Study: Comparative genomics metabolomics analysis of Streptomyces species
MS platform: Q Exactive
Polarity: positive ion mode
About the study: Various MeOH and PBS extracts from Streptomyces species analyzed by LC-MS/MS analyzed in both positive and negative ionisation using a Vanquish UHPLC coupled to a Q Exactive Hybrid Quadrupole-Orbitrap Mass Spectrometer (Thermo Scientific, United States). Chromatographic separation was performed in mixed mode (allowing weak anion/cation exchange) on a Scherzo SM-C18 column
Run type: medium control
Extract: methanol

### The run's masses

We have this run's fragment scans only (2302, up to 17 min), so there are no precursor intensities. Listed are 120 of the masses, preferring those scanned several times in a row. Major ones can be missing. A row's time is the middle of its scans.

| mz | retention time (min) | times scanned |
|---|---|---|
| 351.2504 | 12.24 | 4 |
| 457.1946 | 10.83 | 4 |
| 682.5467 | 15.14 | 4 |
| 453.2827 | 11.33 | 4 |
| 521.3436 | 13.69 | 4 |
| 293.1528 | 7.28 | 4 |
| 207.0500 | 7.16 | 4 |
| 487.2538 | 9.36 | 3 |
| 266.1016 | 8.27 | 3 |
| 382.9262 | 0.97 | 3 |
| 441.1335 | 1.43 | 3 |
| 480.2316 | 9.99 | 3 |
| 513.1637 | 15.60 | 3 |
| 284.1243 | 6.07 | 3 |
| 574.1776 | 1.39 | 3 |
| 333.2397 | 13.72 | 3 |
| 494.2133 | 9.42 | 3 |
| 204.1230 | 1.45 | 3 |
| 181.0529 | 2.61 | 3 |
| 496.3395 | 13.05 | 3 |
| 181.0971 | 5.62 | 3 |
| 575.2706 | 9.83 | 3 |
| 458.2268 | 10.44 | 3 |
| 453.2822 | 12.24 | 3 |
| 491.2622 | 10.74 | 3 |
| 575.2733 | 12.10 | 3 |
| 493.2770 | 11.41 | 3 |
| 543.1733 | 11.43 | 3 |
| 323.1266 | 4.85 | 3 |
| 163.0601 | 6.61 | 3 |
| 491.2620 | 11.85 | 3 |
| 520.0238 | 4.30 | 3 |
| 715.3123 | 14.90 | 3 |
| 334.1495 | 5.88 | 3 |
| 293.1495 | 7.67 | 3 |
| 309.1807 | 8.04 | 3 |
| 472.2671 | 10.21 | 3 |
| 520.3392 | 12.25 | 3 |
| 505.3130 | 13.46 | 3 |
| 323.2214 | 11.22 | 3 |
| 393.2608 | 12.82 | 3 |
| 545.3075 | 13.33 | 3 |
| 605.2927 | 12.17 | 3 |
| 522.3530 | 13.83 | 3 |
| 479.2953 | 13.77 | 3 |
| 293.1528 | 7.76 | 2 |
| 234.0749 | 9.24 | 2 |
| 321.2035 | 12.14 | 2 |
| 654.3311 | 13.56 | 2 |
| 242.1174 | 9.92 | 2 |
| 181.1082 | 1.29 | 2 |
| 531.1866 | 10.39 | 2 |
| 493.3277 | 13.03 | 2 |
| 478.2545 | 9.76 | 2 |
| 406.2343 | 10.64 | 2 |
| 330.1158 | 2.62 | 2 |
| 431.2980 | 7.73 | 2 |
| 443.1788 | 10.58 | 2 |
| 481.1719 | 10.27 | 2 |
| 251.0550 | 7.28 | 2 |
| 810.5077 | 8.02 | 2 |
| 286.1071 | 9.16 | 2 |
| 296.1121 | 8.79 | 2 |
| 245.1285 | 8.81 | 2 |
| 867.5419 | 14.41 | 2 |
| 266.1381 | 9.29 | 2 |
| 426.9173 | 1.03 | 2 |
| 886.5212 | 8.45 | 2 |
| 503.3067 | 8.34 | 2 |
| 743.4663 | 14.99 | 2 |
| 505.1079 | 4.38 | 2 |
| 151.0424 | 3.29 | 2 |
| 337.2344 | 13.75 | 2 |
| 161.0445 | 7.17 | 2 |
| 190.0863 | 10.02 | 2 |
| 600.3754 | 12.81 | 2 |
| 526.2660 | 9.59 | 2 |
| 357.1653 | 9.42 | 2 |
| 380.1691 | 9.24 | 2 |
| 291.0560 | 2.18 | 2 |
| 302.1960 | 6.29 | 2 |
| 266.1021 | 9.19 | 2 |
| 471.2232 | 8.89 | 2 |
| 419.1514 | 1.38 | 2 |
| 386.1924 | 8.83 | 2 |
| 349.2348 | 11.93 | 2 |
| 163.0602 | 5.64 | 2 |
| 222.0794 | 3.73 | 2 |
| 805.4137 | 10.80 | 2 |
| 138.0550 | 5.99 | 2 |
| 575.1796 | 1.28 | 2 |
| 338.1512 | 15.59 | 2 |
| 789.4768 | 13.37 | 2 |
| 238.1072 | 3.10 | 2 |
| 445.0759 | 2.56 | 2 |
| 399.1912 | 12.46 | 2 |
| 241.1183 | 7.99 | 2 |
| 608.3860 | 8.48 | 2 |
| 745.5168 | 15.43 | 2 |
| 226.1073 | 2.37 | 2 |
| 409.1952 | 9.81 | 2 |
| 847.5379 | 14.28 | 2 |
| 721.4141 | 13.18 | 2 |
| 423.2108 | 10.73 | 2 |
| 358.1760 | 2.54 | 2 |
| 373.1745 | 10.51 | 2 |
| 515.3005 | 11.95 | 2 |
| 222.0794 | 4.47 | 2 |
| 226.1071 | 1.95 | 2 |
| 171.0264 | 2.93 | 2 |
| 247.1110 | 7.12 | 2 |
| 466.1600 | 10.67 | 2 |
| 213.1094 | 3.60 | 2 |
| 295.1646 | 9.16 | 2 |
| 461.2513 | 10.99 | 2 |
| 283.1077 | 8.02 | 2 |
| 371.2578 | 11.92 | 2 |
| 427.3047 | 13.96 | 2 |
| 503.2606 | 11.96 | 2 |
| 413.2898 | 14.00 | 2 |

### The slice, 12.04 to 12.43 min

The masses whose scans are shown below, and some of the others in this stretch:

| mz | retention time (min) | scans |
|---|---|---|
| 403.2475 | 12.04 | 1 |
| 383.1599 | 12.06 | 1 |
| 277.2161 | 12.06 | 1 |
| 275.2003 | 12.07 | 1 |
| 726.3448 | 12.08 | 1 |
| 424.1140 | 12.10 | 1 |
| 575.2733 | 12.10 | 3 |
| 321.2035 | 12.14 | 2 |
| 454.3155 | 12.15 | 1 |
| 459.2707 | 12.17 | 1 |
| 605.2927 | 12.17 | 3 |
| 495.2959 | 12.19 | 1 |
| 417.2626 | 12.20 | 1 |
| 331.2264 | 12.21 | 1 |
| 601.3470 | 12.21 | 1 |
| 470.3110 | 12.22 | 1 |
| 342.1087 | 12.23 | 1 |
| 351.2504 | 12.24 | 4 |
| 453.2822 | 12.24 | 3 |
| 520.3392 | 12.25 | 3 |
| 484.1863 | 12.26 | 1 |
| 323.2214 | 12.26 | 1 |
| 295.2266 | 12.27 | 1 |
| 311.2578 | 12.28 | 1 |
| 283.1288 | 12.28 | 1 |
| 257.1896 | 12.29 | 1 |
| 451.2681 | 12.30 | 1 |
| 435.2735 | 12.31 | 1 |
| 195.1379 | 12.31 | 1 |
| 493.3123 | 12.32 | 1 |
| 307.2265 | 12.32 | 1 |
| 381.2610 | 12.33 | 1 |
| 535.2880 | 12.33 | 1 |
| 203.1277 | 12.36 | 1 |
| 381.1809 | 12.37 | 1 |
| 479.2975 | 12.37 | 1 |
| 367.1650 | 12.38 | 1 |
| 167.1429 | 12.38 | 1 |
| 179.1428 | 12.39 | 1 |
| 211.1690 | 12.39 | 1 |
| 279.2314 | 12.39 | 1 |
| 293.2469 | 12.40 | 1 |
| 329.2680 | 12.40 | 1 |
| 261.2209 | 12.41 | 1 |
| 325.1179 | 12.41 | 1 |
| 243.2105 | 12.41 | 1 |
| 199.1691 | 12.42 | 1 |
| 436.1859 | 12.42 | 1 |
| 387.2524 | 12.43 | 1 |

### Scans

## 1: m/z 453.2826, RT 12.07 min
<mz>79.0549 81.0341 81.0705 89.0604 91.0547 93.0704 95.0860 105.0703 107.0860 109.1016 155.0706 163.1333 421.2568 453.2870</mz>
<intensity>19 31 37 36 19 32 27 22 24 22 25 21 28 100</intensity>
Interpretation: Precursor loses CH4O to 421.2568. Small ions: 163.1333 C8H19O3+, 155.0706 C8H11O3+, 109.1016 C8H13+, 107.0860 C8H11+, 105.0703 C8H9+, 95.0860 C7H11+, 93.0704 C7H9+, 91.0547 C7H7+, 89.0604 C4H9O2+, 81.0341 C5H5O+. Formula: undetermined. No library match.

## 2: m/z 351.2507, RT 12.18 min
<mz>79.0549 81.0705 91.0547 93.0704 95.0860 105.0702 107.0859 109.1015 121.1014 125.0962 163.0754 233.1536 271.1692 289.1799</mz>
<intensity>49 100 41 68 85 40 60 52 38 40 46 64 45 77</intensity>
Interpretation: Small ions: 125.0962 C8H13O+, 121.1014 C9H13+, 109.1015 C8H13+, 107.0859 C8H11+, 105.0702 C8H9+, 95.0860 C7H11+, 93.0704 C7H9+, 91.0547 C7H7+, 81.0705 C6H9+. Formula: undetermined. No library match.

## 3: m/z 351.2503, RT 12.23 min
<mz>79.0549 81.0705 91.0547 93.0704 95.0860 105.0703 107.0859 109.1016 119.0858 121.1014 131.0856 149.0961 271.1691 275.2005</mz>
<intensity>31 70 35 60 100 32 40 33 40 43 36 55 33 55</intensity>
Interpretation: Small ions: 149.0961 C10H13O+, 131.0856 C10H11+, 121.1014 C9H13+, 119.0858 C9H11+, 109.1016 C8H13+, 107.0859 C8H11+, 105.0703 C8H9+, 95.0860 C7H11+, 93.0704 C7H9+, 91.0547 C7H7+, 81.0705 C6H9+, 79.0549 C6H7+. Formula candidates: C19H36NaO4+ 0.10. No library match.

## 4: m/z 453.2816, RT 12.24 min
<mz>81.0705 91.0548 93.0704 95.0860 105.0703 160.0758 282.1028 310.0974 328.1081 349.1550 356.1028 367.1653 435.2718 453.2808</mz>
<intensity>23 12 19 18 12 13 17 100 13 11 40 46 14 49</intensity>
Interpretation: Precursor loses H2O to 435.2718. Small ions: 105.0703 C8H9+, 95.0860 C7H11+, 93.0704 C7H9+, 91.0548 C7H7+. Formula: undetermined. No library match.

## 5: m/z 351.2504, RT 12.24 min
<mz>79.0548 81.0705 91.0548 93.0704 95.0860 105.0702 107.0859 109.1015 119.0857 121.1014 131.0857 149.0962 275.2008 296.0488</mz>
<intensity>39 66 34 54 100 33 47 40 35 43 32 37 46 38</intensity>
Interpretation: Small ions: 149.0962 C10H13O+, 131.0857 C10H11+, 121.1014 C9H13+, 119.0857 C9H11+, 109.1015 C8H13+, 107.0859 C8H11+, 105.0702 C8H9+, 95.0860 C7H11+, 93.0704 C7H9+, 91.0548 C7H7+, 81.0705 C6H9+, 79.0548 C6H7+. Formula candidates: C19H36NaO4+ 0.12. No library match.

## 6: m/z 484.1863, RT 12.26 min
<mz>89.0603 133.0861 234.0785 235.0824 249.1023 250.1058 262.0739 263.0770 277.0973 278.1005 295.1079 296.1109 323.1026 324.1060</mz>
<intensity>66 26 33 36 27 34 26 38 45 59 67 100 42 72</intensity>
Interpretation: Small ions: 133.0861 C6H13O3+, 89.0603 C4H9O2+. Formula: undetermined. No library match.

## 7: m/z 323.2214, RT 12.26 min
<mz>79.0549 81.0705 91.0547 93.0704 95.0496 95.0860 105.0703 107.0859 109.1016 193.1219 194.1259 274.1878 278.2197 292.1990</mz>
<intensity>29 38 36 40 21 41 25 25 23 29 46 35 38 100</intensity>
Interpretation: Likely formula C19H30O4 ([M+H]+, ion C19H31O4+). Confidence 0.81.
Peak assignments:
79.0549: C6H7+
81.0705: C6H9+
91.0547: C7H7+
93.0704: C7H9+
95.0496: C6H7O+
95.0860: C7H11+
105.0703: C8H9+
107.0859: C8H11+
109.1016: C8H13+
193.1219: C12H17O2+ (loss of C7H14O2)

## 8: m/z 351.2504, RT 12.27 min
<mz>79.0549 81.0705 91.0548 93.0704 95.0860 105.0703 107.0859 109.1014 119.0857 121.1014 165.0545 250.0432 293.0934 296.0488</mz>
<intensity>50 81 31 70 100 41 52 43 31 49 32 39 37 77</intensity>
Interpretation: Small ions: 121.1014 C9H13+, 119.0857 C9H11+, 109.1014 C8H13+, 107.0859 C8H11+, 105.0703 C8H9+, 95.0860 C7H11+, 93.0704 C7H9+, 91.0548 C7H7+, 81.0705 C6H9+, 79.0549 C6H7+. Formula: undetermined. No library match.

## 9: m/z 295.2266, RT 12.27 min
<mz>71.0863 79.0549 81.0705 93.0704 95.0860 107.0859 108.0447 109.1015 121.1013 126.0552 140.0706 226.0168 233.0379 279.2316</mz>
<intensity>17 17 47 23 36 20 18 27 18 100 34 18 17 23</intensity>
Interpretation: The ion is C18H31O3+. Confidence 1.00.
Peak assignments:
71.0863: C5H11+
79.0549: C6H7+
81.0705: C6H9+
93.0704: C7H9+
95.0860: C7H11+
107.0859: C8H11+ (loss of C10H20O3)
109.1015: C8H13+ (loss of C10H18O3)
121.1013: C9H13+ (loss of C9H18O3)

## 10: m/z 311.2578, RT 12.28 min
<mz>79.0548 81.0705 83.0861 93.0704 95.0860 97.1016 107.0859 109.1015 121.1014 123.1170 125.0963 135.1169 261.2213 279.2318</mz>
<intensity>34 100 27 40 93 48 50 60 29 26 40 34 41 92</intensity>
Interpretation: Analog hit: FA 18:1;O2 | [M+H-H2O]+ | delta +14.0157 | +CH2. That gives C19H35O3+. Most simply one more CH2 (methylated form or homolog), position undetermined. Treat the relationship as a lead only.
Peak assignments:
79.0548: C6H7+
81.0705: C6H9+
83.0861: C6H11+
93.0704: C7H9+
95.0860: C7H11+
97.1016: C7H13+
107.0859: C8H11+
109.1015: C8H13+
121.1014: C9H13+ (loss of C10H22O3)
123.1170: C9H15+ (loss of C10H20O3)
125.0963: C8H13O+ (loss of C11H22O2)
135.1169: C10H15+ (loss of C9H20O3)
261.2213: C18H29O+
279.2318: C18H31O2+ (loss of CH4O)

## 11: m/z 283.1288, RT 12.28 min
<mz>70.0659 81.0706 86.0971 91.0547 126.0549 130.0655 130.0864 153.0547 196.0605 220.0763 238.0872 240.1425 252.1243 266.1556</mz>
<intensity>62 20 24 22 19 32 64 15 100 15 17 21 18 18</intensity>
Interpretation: Ion formula probably C13H19N2O5+. Confidence 0.60.
Peak assignments:
70.0659: C4H8N+
81.0706: C6H9+
86.0971: C5H12N+ (loss of C8H7NO5)
91.0547: C7H7+ (loss of C6H12N2O5)
126.0549: C6H8NO2+ (loss of C7H11NO3)
130.0655: C9H8N+ (loss of C4H11NO5)
130.0864: C6H12NO2+ (loss of C7H7NO3)
153.0547: C8H9O3+ (loss of C5H10N2O2)
196.0605: C9H10NO4+ (loss of C4H9NO)

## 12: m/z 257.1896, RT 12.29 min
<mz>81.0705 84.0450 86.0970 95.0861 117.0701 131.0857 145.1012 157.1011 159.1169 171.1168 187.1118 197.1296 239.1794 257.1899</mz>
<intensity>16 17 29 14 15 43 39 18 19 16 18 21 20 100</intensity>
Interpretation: Precursor loses H2O to 239.1794. Small ions: 171.1168 C13H15+, 159.1169 C12H15+, 157.1011 C12H13+, 145.1012 C11H13+, 131.0857 C10H11+, 117.0701 C9H9+, 95.0861 C7H11+, 81.0705 C6H9+. Formula: undetermined. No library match.

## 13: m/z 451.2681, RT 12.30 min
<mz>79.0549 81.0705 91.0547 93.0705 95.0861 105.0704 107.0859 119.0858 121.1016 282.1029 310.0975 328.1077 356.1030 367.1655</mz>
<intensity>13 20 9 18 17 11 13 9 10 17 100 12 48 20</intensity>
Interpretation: Small ions: 121.1016 C9H13+, 119.0858 C9H11+, 107.0859 C8H11+, 105.0704 C8H9+, 95.0861 C7H11+, 93.0705 C7H9+, 91.0547 C7H7+. Formula: undetermined. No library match.

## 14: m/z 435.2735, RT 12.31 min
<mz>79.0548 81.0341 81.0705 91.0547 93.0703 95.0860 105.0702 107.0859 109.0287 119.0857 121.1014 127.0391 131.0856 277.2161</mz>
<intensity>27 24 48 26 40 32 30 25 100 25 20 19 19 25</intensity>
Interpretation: Ion formula probably C25H39O6+. Confidence 0.76.
Peak assignments:
79.0548: C6H7+
81.0341: C5H5O+
81.0705: C6H9+
91.0547: C7H7+
93.0703: C7H9+
95.0860: C7H11+
105.0702: C8H9+
107.0859: C8H11+
109.0287: C6H5O2+
119.0857: C9H11+
121.1014: C9H13+
127.0391: C6H7O3+
131.0856: C10H11+
277.2161: C18H29O2+ (loss of C7H10O4)

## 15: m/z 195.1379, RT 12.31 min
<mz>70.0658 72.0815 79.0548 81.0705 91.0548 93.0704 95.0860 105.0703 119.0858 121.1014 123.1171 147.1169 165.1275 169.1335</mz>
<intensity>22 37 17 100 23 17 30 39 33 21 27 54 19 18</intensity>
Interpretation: Precursor loses CH2O to 165.1275. Small ions: 165.1275 C11H17O+, 147.1169 C11H15+, 123.1171 C9H15+, 121.1014 C9H13+, 119.0858 C9H11+, 105.0703 C8H9+, 95.0860 C7H11+, 93.0704 C7H9+, 91.0548 C7H7+, 81.0705 C6H9+, 79.0548 C6H7+. Formula: undetermined. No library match.

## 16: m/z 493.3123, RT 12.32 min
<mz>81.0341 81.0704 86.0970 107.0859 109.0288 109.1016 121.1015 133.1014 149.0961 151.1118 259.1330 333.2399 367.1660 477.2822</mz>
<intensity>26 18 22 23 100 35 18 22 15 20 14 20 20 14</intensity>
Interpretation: Small ions: 151.1118 C10H15O+, 149.0961 C10H13O+, 133.1014 C10H13+, 121.1015 C9H13+, 109.1016 C8H13+, 109.0288 C6H5O2+, 107.0859 C8H11+, 86.0970 C5H12N+, 81.0704 C6H9+, 81.0341 C5H5O+. Formula candidates: C23H45N2O9+ 0.17; C24H49N2O4S2+ 0.09. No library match.

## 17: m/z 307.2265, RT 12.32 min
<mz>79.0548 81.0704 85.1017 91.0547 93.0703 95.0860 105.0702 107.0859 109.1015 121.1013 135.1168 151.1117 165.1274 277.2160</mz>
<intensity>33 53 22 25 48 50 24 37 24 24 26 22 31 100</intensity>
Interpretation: A weak lead: MG 16:3, C19H32O4, [M+H-H2O]+. Confidence 0.55.
Peak assignments:
79.0548: C6H7+
81.0704: C6H9+
85.1017: C6H13+
91.0547: C7H7+
93.0703: C7H9+
95.0860: C7H11+
105.0702: C8H9+
107.0859: C8H11+
109.1015: C8H13+ (loss of C11H18O3)
121.1013: C9H13+ (loss of C10H18O3)
135.1168: C10H15+ (loss of C9H16O3)
151.1117: C10H15O+ (loss of C9H16O2)
165.1274: C11H17O+ (loss of C8H14O2)
277.2160: C18H29O2+ (loss of CH2O)

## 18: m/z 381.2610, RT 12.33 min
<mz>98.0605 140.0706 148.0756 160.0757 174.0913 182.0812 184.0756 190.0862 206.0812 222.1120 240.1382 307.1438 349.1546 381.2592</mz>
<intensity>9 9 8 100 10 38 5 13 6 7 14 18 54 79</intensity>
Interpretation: Small ions: 174.0913 C11H12NO+, 160.0757 C10H10NO+, 148.0756 C9H10NO+, 140.0706 C7H10NO2+, 98.0605 C5H8NO+. Formula: undetermined. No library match.

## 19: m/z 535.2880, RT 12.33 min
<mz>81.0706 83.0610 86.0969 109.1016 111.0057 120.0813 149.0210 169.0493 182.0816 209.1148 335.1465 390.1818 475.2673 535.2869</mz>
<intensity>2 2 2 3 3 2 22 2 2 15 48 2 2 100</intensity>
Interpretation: Ion formula probably C27H44NaO9+. Confidence 0.60.
Peak assignments:
81.0706: C6H9+
109.1016: C8H13+
111.0057: C3H4NaO3+
149.0210: C6H6NaO3+
209.1148: C10H18NaO3+
335.1465: C16H24NaO6+
475.2673: C25H40NaO7+ (loss of C2H4O2)
535.2869: C27H44NaO9+ precursor

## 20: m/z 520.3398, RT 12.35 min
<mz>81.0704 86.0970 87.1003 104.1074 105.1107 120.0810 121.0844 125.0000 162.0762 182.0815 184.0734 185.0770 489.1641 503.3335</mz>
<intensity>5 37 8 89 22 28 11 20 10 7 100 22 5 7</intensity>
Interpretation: LPC 18:2, C26H50NO7P, [M+H]+; lysophosphatidylcholine by its class-specific fragments.
Peak assignments:
81.0704: C6H9+
86.0970: C5H12N+
104.1074: C5H14NO+
120.0810: C8H10N+
125.0000: C2H6O4P+
162.0762: C6H12NO4+
182.0815: C9H12NO3+
184.0734: C5H15NO4P+

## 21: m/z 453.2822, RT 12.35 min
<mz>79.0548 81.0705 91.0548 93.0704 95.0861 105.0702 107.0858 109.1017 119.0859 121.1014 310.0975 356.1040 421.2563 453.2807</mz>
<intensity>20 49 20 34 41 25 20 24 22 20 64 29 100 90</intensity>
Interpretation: Precursor loses CH4O to 421.2563. Small ions: 121.1014 C9H13+, 119.0859 C9H11+, 109.1017 C8H13+, 107.0858 C8H11+, 105.0702 C8H9+, 95.0861 C7H11+, 93.0704 C7H9+, 91.0548 C7H7+, 79.0548 C6H7+. Formula: undetermined. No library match.

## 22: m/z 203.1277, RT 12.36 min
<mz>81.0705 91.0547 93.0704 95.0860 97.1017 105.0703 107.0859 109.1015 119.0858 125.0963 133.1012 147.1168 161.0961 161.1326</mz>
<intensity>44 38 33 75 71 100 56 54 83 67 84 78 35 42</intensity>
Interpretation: Small ions: 125.0963 C8H13O+, 109.1015 C8H13+, 97.1017 C7H13+, 95.0860 C7H11+, 81.0705 C6H9+. Formula: undetermined. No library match.

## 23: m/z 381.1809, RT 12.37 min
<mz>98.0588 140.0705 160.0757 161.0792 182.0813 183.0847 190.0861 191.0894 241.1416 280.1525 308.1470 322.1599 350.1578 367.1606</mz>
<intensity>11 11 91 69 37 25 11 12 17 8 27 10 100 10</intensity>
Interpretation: Ion formula probably C22H25N2O4+.

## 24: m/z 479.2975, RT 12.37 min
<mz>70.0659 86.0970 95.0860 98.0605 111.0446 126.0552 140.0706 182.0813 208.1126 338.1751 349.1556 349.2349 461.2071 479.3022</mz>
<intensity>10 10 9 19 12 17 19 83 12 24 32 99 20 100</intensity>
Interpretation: Small ions: 140.0706 C7H10NO2+, 126.0552 C6H8NO2+, 111.0446 C6H7O2+, 98.0605 C5H8NO+, 95.0860 C7H11+, 86.0970 C5H12N+. Formula: undetermined. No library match.

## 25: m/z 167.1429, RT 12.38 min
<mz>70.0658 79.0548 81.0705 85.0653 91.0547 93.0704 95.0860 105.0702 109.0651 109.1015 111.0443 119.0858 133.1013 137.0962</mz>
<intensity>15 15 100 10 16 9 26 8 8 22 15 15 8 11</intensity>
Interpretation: Small ions: 137.0962 C9H13O+, 109.1015 C8H13+, 109.0651 C7H9O+, 95.0860 C7H11+, 93.0704 C7H9+, 85.0653 C5H9O+, 81.0705 C6H9+, 79.0548 C6H7+. Formula: undetermined. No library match.

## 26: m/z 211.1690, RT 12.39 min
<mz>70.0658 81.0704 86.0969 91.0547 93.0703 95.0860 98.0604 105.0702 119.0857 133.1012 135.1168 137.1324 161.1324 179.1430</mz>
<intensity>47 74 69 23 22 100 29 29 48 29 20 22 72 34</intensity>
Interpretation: Precursor loses CH4O to 179.1430. Small ions: 137.1324 C10H17+, 135.1168 C10H15+, 95.0860 C7H11+, 93.0703 C7H9+, 81.0704 C6H9+. Formula: undetermined. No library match.

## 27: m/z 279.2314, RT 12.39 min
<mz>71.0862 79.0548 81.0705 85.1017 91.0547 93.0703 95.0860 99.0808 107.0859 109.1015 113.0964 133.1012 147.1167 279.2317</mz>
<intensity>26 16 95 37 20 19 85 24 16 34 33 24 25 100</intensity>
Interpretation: The ion is C18H31O2+. Confidence 1.00.
Peak assignments:
71.0862: C5H11+
79.0548: C6H7+
81.0705: C6H9+ (loss of C12H22O2)
85.1017: C6H13+ (loss of C12H18O2)
91.0547: C7H7+ (loss of C11H24O2)
93.0703: C7H9+ (loss of C11H22O2)
95.0860: C7H11+ (loss of C11H20O2)
99.0808: C6H11O+ (loss of C12H20O)
107.0859: C8H11+ (loss of C10H20O2)
109.1015: C8H13+ (loss of C10H18O2)
113.0964: C7H13O+ (loss of C11H18O)
133.1012: C10H13+ (loss of C8H18O2)
147.1167: C11H15+ (loss of C7H16O2)
279.2317: C18H31O2+ precursor

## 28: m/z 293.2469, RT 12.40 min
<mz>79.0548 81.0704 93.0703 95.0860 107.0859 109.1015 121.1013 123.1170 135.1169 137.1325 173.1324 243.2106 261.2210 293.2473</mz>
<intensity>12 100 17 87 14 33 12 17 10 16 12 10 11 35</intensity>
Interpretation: A weak lead: FA 18:3 methyl ester, C19H32O2, [M+H]+. Confidence 0.57.
Peak assignments:
79.0548: C6H7+
81.0704: C6H9+
93.0703: C7H9+
95.0860: C7H11+ (loss of C12H22O2)
107.0859: C8H11+ (loss of C11H22O2)
109.1015: C8H13+ (loss of C11H20O2)
121.1013: C9H13+ (loss of C10H20O2)
123.1170: C9H15+ (loss of C10H18O2)
135.1169: C10H15+ (loss of C9H18O2)
137.1325: C10H17+ (loss of C9H16O2)
243.2106: C18H27+
261.2210: C18H29O+ (loss of CH4O)
293.2473: C19H33O2+ precursor

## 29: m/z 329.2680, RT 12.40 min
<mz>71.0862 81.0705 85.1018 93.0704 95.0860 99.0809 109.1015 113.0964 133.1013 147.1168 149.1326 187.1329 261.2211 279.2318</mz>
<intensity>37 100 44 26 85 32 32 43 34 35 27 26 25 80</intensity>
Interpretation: A weak lead: FA 18:1;O2 methyl ester, C19H36O4, [M+H]+. Confidence 0.68.
Peak assignments:
71.0862: C5H11+
81.0705: C6H9+
85.1018: C6H13+
93.0704: C7H9+
95.0860: C7H11+
99.0809: C6H11O+
109.1015: C8H13+
113.0964: C7H13O+
133.1013: C10H13+
147.1168: C11H15+
149.1326: C11H17+
187.1329: C10H19O3+ (loss of C9H18O)
261.2211: C18H29O+
279.2318: C18H31O2+

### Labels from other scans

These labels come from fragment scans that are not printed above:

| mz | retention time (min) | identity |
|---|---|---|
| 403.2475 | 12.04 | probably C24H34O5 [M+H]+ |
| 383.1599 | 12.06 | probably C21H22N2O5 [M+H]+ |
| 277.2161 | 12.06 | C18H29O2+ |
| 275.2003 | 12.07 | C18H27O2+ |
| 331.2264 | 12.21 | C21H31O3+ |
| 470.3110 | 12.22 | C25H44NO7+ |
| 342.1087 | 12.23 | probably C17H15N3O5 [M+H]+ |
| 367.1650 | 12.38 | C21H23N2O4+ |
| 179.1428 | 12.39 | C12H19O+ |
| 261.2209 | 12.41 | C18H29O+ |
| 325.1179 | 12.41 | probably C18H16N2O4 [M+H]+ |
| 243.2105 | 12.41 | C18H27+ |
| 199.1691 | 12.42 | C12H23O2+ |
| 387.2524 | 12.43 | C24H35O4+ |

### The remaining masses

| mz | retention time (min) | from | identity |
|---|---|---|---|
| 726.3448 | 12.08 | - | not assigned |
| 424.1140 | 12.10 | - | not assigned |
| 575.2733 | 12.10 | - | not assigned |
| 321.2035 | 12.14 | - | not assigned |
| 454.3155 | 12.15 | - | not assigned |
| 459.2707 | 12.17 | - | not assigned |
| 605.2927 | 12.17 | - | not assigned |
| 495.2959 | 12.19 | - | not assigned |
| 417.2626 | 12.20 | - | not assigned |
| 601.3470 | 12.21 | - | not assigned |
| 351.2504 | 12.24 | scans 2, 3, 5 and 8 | not assigned |
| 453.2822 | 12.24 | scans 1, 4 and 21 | not assigned |
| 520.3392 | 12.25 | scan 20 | LPC 18:2, C26H50NO7P [M+H]+ |
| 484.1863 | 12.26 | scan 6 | not assigned |
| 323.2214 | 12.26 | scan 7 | probably C19H30O4 [M+H]+ |
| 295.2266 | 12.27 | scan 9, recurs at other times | C18H31O3+ (perhaps background, or a peak's tail) |
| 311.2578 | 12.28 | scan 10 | C19H35O3+ |
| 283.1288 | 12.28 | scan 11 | tentatively C13H19N2O5+ |
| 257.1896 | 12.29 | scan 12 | not assigned |
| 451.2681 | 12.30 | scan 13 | not assigned |
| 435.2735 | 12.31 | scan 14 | tentatively C25H39O6+ |
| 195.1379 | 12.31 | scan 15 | not assigned |
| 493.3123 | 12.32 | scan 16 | not assigned |
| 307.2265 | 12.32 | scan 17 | tentatively MG 16:3, C19H32O4 [M+H-H2O]+ |
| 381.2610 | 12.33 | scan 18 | not assigned |
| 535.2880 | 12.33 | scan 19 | tentatively C27H44NaO9+ |
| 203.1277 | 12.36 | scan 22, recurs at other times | not assigned (perhaps background, or a peak's tail) |
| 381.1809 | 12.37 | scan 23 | tentatively C22H25N2O4+ |
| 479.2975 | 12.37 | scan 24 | not assigned |
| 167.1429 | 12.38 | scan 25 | not assigned |
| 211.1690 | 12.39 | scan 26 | not assigned |
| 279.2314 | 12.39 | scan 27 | C18H31O2+ |
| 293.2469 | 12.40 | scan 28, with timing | tentatively FA 18:3 methyl ester, C19H32O2 [M+H]+, though it may just be [M+H-2H2O]+ of the molecule that gives 329.2680 (tentatively FA 18:1;O2 methyl ester) |
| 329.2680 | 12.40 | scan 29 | tentatively FA 18:1;O2 methyl ester, C19H36O4 [M+H]+ |
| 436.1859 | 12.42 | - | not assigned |